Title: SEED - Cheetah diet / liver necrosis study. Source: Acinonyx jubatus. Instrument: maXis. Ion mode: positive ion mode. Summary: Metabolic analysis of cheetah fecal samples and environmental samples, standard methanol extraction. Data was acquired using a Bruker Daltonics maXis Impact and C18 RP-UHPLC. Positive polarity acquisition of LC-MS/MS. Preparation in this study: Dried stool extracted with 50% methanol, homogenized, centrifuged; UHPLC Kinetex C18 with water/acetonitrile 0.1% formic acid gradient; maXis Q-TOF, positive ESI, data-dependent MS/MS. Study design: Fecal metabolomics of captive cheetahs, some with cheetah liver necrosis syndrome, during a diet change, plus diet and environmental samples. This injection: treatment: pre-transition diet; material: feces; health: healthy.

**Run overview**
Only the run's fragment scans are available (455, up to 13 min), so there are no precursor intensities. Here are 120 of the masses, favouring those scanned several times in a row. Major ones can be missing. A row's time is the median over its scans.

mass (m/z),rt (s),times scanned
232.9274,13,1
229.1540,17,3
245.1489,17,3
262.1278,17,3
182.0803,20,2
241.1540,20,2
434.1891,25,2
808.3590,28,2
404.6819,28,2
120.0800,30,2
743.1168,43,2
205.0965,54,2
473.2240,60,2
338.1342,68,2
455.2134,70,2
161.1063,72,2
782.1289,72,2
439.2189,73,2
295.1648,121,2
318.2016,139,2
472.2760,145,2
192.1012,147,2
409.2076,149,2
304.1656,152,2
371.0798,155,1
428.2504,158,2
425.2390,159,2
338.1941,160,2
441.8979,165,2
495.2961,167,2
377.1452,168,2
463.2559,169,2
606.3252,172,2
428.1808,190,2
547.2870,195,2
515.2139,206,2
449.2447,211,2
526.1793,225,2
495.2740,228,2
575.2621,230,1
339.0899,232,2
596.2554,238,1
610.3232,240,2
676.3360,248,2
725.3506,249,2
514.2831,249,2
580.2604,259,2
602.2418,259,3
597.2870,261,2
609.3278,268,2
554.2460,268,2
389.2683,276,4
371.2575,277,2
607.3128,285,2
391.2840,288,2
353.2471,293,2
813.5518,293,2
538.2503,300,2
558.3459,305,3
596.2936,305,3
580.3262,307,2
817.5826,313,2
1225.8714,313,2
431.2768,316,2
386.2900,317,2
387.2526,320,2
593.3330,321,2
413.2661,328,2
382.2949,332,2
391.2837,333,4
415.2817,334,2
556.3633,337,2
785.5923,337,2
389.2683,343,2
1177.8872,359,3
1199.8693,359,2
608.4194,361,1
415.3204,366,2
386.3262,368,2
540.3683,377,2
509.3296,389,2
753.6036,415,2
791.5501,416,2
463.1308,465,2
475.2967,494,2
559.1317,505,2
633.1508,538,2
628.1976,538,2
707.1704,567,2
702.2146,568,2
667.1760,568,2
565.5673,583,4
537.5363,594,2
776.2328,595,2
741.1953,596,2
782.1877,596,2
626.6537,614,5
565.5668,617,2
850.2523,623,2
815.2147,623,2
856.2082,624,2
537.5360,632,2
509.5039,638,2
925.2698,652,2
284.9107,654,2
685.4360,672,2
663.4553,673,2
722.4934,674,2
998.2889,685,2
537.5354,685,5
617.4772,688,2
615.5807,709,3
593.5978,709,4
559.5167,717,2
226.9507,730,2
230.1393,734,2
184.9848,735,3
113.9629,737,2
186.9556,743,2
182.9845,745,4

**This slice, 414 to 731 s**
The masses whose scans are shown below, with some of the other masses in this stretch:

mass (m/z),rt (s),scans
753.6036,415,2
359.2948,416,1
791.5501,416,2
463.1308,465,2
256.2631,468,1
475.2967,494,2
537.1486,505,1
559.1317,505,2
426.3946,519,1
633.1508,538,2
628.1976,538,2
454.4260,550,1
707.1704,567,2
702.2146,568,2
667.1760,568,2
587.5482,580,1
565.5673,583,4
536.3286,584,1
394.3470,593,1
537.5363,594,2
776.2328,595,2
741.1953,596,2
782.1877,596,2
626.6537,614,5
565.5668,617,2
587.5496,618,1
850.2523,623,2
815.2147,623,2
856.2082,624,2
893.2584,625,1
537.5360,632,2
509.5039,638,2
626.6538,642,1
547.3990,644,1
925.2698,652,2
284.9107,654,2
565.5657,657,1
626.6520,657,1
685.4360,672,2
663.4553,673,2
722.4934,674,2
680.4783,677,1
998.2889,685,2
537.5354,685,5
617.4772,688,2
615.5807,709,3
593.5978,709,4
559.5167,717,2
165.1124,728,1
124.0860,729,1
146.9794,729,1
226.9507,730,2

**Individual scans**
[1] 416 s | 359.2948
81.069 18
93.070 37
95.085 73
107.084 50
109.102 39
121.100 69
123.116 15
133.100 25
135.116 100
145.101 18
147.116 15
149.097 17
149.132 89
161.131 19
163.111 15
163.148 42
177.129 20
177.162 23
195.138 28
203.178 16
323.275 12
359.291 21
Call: [M+H-H2O]+ of C24H40O3; best candidate, uncertain: Lithocholic acid, CC(CCC(=O)O)C1CCC2C3CCC4CC(O)CCC4(C)C3CCC12C. Confidence 0.59. Likely class: Steroids and steroid derivatives.
Chance of each structure for C24H40O3 [M+H-H2O]+:
  0.59 Lithocholic acid, CC(CCC(=O)O)C1CCC2C3CCC4CC(O)CCC4(C)C3CCC12C
  0.04 CC(CCC(=O)O)C1CCC2C3CCC4CCCC(O)C4(C)C3CCC12C
  0.03 7alpha-Hydroxy-5beta-cholan-24-oic Acid, CC(CCC(=O)O)C1CCC2C3C(O)CC4CCCCC4(C)C3CCC12C
  0.34 other
Annotated peaks:
  81.069 C6H9+
  93.070 C7H9+
  95.085 C7H11+
  109.102 C8H13+
  121.100 C9H13+
  123.116 C9H15+
  133.100 C10H13+
  135.116 C10H15+
  145.101 C11H13+
  147.116 C11H15+
  149.132 C11H17+
  161.131 C12H17+
  163.111 C11H15O+
  163.148 C12H19+
  177.162 C13H21+
  203.178 C15H23+
  359.291 C24H39O2+ precursor

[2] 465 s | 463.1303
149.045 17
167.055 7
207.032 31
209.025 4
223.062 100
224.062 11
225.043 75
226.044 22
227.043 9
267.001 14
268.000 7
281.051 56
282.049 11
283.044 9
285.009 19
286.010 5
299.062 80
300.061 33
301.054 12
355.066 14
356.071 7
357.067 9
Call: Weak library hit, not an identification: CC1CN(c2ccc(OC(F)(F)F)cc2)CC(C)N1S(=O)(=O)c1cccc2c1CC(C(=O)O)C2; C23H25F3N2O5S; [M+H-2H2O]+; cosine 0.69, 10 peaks.

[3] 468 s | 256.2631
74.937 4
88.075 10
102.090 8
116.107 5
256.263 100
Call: Tentatively Palmitamide, CCCCCCCCCCCCCCCC(N)=O or a related isomer (C16H33NO, [M+H]+). Confidence 0.57.
Chance of each structure for C16H33NO [M+H]+:
  0.38 Palmitamide, CCCCCCCCCCCCCCCC(N)=O
  0.62 other
Annotated peaks:
  88.075 C4H10NO+
  102.090 C5H12NO+
  116.107 C6H14NO+
  256.263 C16H34NO+ precursor

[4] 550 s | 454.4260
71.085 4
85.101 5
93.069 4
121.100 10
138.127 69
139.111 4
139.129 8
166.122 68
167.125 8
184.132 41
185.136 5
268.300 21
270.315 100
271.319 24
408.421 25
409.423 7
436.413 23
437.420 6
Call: Tentatively 10-(octadecylamino)-10-oxodecanoic acid, CCCCCCCCCCCCCCCCCCNC(=O)CCCCCCCCC(=O)O or a related isomer (C28H55NO3, [M+H]+). Confidence 0.69. Likely class: Fatty Acyls.
Annotated peaks:
  85.101 C6H13+
  121.100 C9H13+
  138.127 C9H16N+
  139.111 C9H15O+
  166.122 C10H16NO+
  184.132 C10H18NO2+
  268.300 C18H38N+
  270.315 C18H40N+
  436.413 C28H54NO2+ loss of H2O

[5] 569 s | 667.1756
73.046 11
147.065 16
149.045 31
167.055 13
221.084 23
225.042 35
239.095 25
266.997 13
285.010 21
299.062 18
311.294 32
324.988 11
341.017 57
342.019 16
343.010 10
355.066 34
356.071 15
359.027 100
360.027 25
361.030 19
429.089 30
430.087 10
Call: Reads as siloxane background ion. Confidence 0.95.

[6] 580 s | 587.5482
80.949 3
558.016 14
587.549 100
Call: Composition C36H72N2NaO2+; not identified further. Another ion of the same compound would help confirm this.

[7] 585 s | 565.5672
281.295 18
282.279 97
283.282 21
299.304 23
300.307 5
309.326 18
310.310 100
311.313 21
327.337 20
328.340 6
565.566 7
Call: Likely N-[2-(hexadecanoylamino)ethyl]octadecanamide, CCCCCCCCCCCCCCCCCC(=O)NCCNC(=O)CCCCCCCCCCCCCCC or a close isomer (C36H72N2O2, [M+H]+). Confidence 0.73. Likely class: Fatty Acyls.
Annotated peaks:
  281.295 C18H37N2+
  282.279 C18H36NO+
  299.304 C18H39N2O+
  309.326 C20H41N2+
  310.310 C20H40NO+
  327.337 C20H43N2O+
  565.566 C36H73N2O2+ precursor

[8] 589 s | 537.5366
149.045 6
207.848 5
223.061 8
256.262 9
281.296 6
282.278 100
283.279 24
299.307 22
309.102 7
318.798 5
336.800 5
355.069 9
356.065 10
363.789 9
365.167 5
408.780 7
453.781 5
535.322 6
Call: Tentatively N-[2-(hexadecanoylamino)ethyl]hexadecanamide, CCCCCCCCCCCCCCCC(=O)NCCNC(=O)CCCCCCCCCCCCCCC or a related isomer (C34H68N2O2, [M+H]+). This scan alone may not settle the call. Confidence 0.56.
Annotated peaks:
  256.262 C16H34NO+
  282.278 C18H36NO+

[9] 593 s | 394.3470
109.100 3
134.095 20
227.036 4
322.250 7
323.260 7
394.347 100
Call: Likely DODPA, CC(C)(C)CC(C)(C)c1ccc(Nc2ccc(C(C)(C)CC(C)(C)C)cc2)cc1 (C28H43N, [M+H]+). Confidence 0.77. Likely class: Benzene and substituted derivatives.
Chance of each structure for C28H43N [M+H]+:
  0.77 DODPA, CC(C)(C)CC(C)(C)c1ccc(Nc2ccc(C(C)(C)CC(C)(C)C)cc2)cc1
  0.08 CCC(C)CC(C)(C)c1ccc(Nc2ccc(C(C)(C)CC(C)(C)C)cc2)cc1
  0.04 CC(C)CCC(C)(C)c1ccc(Nc2ccc(C(C)(C)CC(C)(C)C)cc2)cc1
  0.11 other
Annotated peaks:
  109.100 C8H13+
  134.095 C9H12N+
  322.250 C23H32N+ (piece *C(C)(C)c1ccc(Nc2ccc(C(C)(C)CC(C)(C)C)cc2)cc1)
  323.260 C23H33N+•
  394.347 C28H44N+ precursor

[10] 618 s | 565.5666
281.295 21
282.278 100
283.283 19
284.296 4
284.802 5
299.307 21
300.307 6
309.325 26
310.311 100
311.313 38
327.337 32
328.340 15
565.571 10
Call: Tentative composition C36H73N2O2+. This spectrum alone may not be enough to confirm it.

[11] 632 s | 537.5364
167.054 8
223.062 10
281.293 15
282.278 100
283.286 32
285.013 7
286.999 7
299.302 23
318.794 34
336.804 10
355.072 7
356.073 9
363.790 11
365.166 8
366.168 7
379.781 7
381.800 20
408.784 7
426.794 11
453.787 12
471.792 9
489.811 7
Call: Tentatively N-[2-(hexadecanoylamino)ethyl]hexadecanamide, CCCCCCCCCCCCCCCC(=O)NCCNC(=O)CCCCCCCCCCCCCCC or a related isomer (C34H68N2O2, [M+H]+). Confidence 0.62. Likely class: Fatty Acyls.
Annotated peaks:
  281.293 C18H37N2+
  282.278 C18H36NO+

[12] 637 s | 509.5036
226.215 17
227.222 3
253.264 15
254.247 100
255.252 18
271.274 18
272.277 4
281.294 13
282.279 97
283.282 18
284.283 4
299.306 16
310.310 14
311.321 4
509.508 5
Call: Tentatively N-[2-(tetradecanoylamino)ethyl]hexadecanamide, CCCCCCCCCCCCCCCC(=O)NCCNC(=O)CCCCCCCCCCCCC or a related isomer (C32H64N2O2, [M+H]+). Confidence 0.50. Likely class: Fatty Acyls.
Annotated peaks:
  226.215 C14H28NO+
  253.264 C16H33N2+
  254.247 C16H32NO+
  271.274 C16H35N2O+
  281.294 C18H37N2+
  282.279 C18H36NO+
  299.306 C18H39N2O+
  310.310 C20H40NO+
  509.508 C32H65N2O2+ precursor

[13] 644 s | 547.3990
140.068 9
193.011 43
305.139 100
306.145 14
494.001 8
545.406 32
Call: Tentative composition C33H55O6+. This scan alone may not settle the call.

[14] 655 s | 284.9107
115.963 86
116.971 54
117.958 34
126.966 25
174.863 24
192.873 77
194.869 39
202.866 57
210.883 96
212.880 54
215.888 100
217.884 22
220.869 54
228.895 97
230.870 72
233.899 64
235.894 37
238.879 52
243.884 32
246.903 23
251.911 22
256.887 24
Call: Reads as inorganic or metal-containing ion. Confidence 0.80.

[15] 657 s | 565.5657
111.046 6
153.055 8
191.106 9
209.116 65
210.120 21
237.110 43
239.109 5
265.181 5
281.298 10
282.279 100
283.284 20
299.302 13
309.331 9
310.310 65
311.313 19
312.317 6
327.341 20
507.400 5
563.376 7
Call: Likely N-[2-(hexadecanoylamino)ethyl]octadecanamide, CCCCCCCCCCCCCCCCCC(=O)NCCNC(=O)CCCCCCCCCCCCCCC or a close isomer (C36H72N2O2, [M+H]+). Much of the strong signal is not assigned to this ion.

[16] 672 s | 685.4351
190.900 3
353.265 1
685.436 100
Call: Reads as siloxane background ion. This scan alone may not settle the call. Confidence 0.93.

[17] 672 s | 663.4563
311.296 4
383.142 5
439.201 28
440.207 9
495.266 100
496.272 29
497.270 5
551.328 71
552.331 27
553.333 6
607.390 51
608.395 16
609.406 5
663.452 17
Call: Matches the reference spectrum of Tris(2,4-di-tert-butylphenyl)phosphate. Formula C42H63O4P, ion [M+H]+, structure CC(C)(C)c1ccc(OP(=O)(Oc2ccc(C(C)(C)C)cc2C(C)(C)C)Oc2ccc(C(C)(C)C)cc2C(C)(C)C)c(C(C)(C)C)c1.
Annotated peaks:
  439.201 C26H32O4P+
  495.266 C30H40O4P+
  551.328 C34H48O4P+
  607.390 C38H56O4P+ loss of C4H8
  663.452 C42H64O4P+ precursor

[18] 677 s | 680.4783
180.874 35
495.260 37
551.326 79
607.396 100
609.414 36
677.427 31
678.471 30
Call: Tentative composition C42H67NO4P+. This scan alone may not settle the call.

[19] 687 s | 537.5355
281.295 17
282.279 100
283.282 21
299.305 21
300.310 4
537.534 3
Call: Tentatively N-[2-(hexadecanoylamino)ethyl]hexadecanamide, CCCCCCCCCCCCCCCC(=O)NCCNC(=O)CCCCCCCCCCCCCCC or a related isomer (C34H68N2O2, [M+H]+). Confidence 0.68. Likely class: Fatty Acyls.
Annotated peaks:
  281.295 C18H37N2+
  282.279 C18H36NO+
  299.305 C18H39N2O+
  537.534 C34H69N2O2+ precursor

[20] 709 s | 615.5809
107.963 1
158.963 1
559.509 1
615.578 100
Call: Reads as inorganic or metal-containing ion. This scan alone may not settle the call. Confidence 0.78.

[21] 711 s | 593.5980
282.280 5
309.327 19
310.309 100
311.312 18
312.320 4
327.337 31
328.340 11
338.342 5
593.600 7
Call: Tentative composition C38H77N2O2+. This spectrum alone may not be enough to confirm it. Confidence 0.77.
Chance of each structure for C38H76N2O2 [M+H]+:
  0.52 CCCCCCCCCCCCCCCCCC(=O)NCCNC(=O)CCCCCCCCCCCCCCCCC
  0.03 N-(2-aminoethyl)-N-octadecanoyloctadecanamide, CCCCCCCCCCCCCCCCCC(=O)N(CCN)C(=O)CCCCCCCCCCCCCCCCC
  0.45 other
Annotated peaks:
  310.309 C20H40NO+
  327.337 C20H43N2O+
  593.600 C38H77N2O2+ precursor

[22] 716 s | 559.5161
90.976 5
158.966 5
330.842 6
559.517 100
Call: Reads as inorganic or metal-containing ion. This scan alone may not settle the call. Confidence 0.78.

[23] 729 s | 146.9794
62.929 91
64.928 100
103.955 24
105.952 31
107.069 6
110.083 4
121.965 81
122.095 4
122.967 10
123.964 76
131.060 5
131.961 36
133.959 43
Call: Reads as inorganic or metal-containing ion. Confidence 0.80.

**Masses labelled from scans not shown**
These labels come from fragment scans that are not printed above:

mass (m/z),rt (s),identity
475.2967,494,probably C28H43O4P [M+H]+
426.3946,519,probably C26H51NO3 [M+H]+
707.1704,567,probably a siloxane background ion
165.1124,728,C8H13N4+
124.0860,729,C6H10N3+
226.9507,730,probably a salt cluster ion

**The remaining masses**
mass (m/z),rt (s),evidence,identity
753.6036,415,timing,probably [2M+H]+ of the molecule that gives 359.2948 (tentatively Lithocholic acid)
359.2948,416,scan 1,"tentatively Lithocholic acid, C24H40O3 [M+H-H2O]+"
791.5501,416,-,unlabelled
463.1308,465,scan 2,unlabelled
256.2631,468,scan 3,"tentatively Palmitamide or an isomer, C16H33NO [M+H]+, usually a lab contaminant"
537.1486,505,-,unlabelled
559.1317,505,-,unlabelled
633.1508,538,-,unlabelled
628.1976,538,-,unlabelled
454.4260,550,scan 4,"tentatively 10-(octadecylamino)-10-oxodecanoic acid or an isomer, C28H55NO3 [M+H]+, usually a lab contaminant"
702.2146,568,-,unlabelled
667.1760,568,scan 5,probably a siloxane background ion
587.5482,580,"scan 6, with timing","probably [M+Na]+ of the molecule that gives 565.5673 (likely N-[2-(hexadecanoylamino)ethyl]octadecanamide or an isomer), usually a lab contaminant"
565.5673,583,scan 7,"likely N-[2-(hexadecanoylamino)ethyl]octadecanamide or an isomer, C36H72N2O2 [M+H]+, usually a lab contaminant"
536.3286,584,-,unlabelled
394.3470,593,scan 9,"likely DODPA, C28H43N [M+H]+, usually a lab contaminant"
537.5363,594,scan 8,"tentatively N-[2-(hexadecanoylamino)ethyl]hexadecanamide or an isomer, C34H68N2O2 [M+H]+, usually a lab contaminant"
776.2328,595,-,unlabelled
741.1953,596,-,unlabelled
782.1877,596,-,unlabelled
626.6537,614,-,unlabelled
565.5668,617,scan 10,tentatively C36H73N2O2+
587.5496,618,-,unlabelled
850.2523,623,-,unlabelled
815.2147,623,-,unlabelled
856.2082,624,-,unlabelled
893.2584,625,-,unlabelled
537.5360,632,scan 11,"tentatively N-[2-(hexadecanoylamino)ethyl]hexadecanamide or an isomer, C34H68N2O2 [M+H]+, usually a lab contaminant"
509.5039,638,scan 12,"tentatively N-[2-(tetradecanoylamino)ethyl]hexadecanamide or an isomer, C32H64N2O2 [M+H]+, usually a lab contaminant"
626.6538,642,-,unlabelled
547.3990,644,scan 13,tentatively C33H55O6+
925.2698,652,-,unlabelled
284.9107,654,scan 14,probably an inorganic or metal-containing ion
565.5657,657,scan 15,"likely N-[2-(hexadecanoylamino)ethyl]octadecanamide or an isomer, C36H72N2O2 [M+H]+ (the spectrum may be mixed), usually a lab contaminant"
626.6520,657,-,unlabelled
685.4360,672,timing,"probably [M+Na]+ of the molecule that gives 663.4553 (putatively Tris(2,4-di-tert-butylphenyl)phosphate), usually a lab contaminant"
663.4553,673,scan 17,"putatively Tris(2,4-di-tert-butylphenyl)phosphate, C42H63O4P [M+H]+, usually a lab contaminant"
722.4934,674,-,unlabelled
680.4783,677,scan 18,tentatively C42H67NO4P+
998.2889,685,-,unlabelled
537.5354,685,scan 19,"tentatively N-[2-(hexadecanoylamino)ethyl]hexadecanamide or an isomer, C34H68N2O2 [M+H]+, usually a lab contaminant"
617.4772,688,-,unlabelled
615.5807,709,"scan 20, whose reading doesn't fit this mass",unlabelled
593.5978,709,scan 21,tentatively C38H77N2O2+
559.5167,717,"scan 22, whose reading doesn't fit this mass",unlabelled
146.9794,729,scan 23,probably an inorganic or metal-containing ion

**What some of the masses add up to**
- At 416 s, 2 masses probably come from one molecule, tentatively Lithocholic acid (C24H40O3): 359.2948 [M+H-H2O]+ and 753.6036 [2M+H]+.
- At 583 s, 2 masses probably come from one molecule, likely N-[2-(hexadecanoylamino)ethyl]octadecanamide or an isomer (C36H72N2O2), usually a lab contaminant: 565.5673 [M+H]+ and 587.5482 [M+Na]+.
- At 673 s, 2 masses probably come from one molecule, putatively Tris(2,4-di-tert-butylphenyl)phosphate (C42H63O4P), usually a lab contaminant: 663.4553 [M+H]+ and 685.4360 [M+Na]+.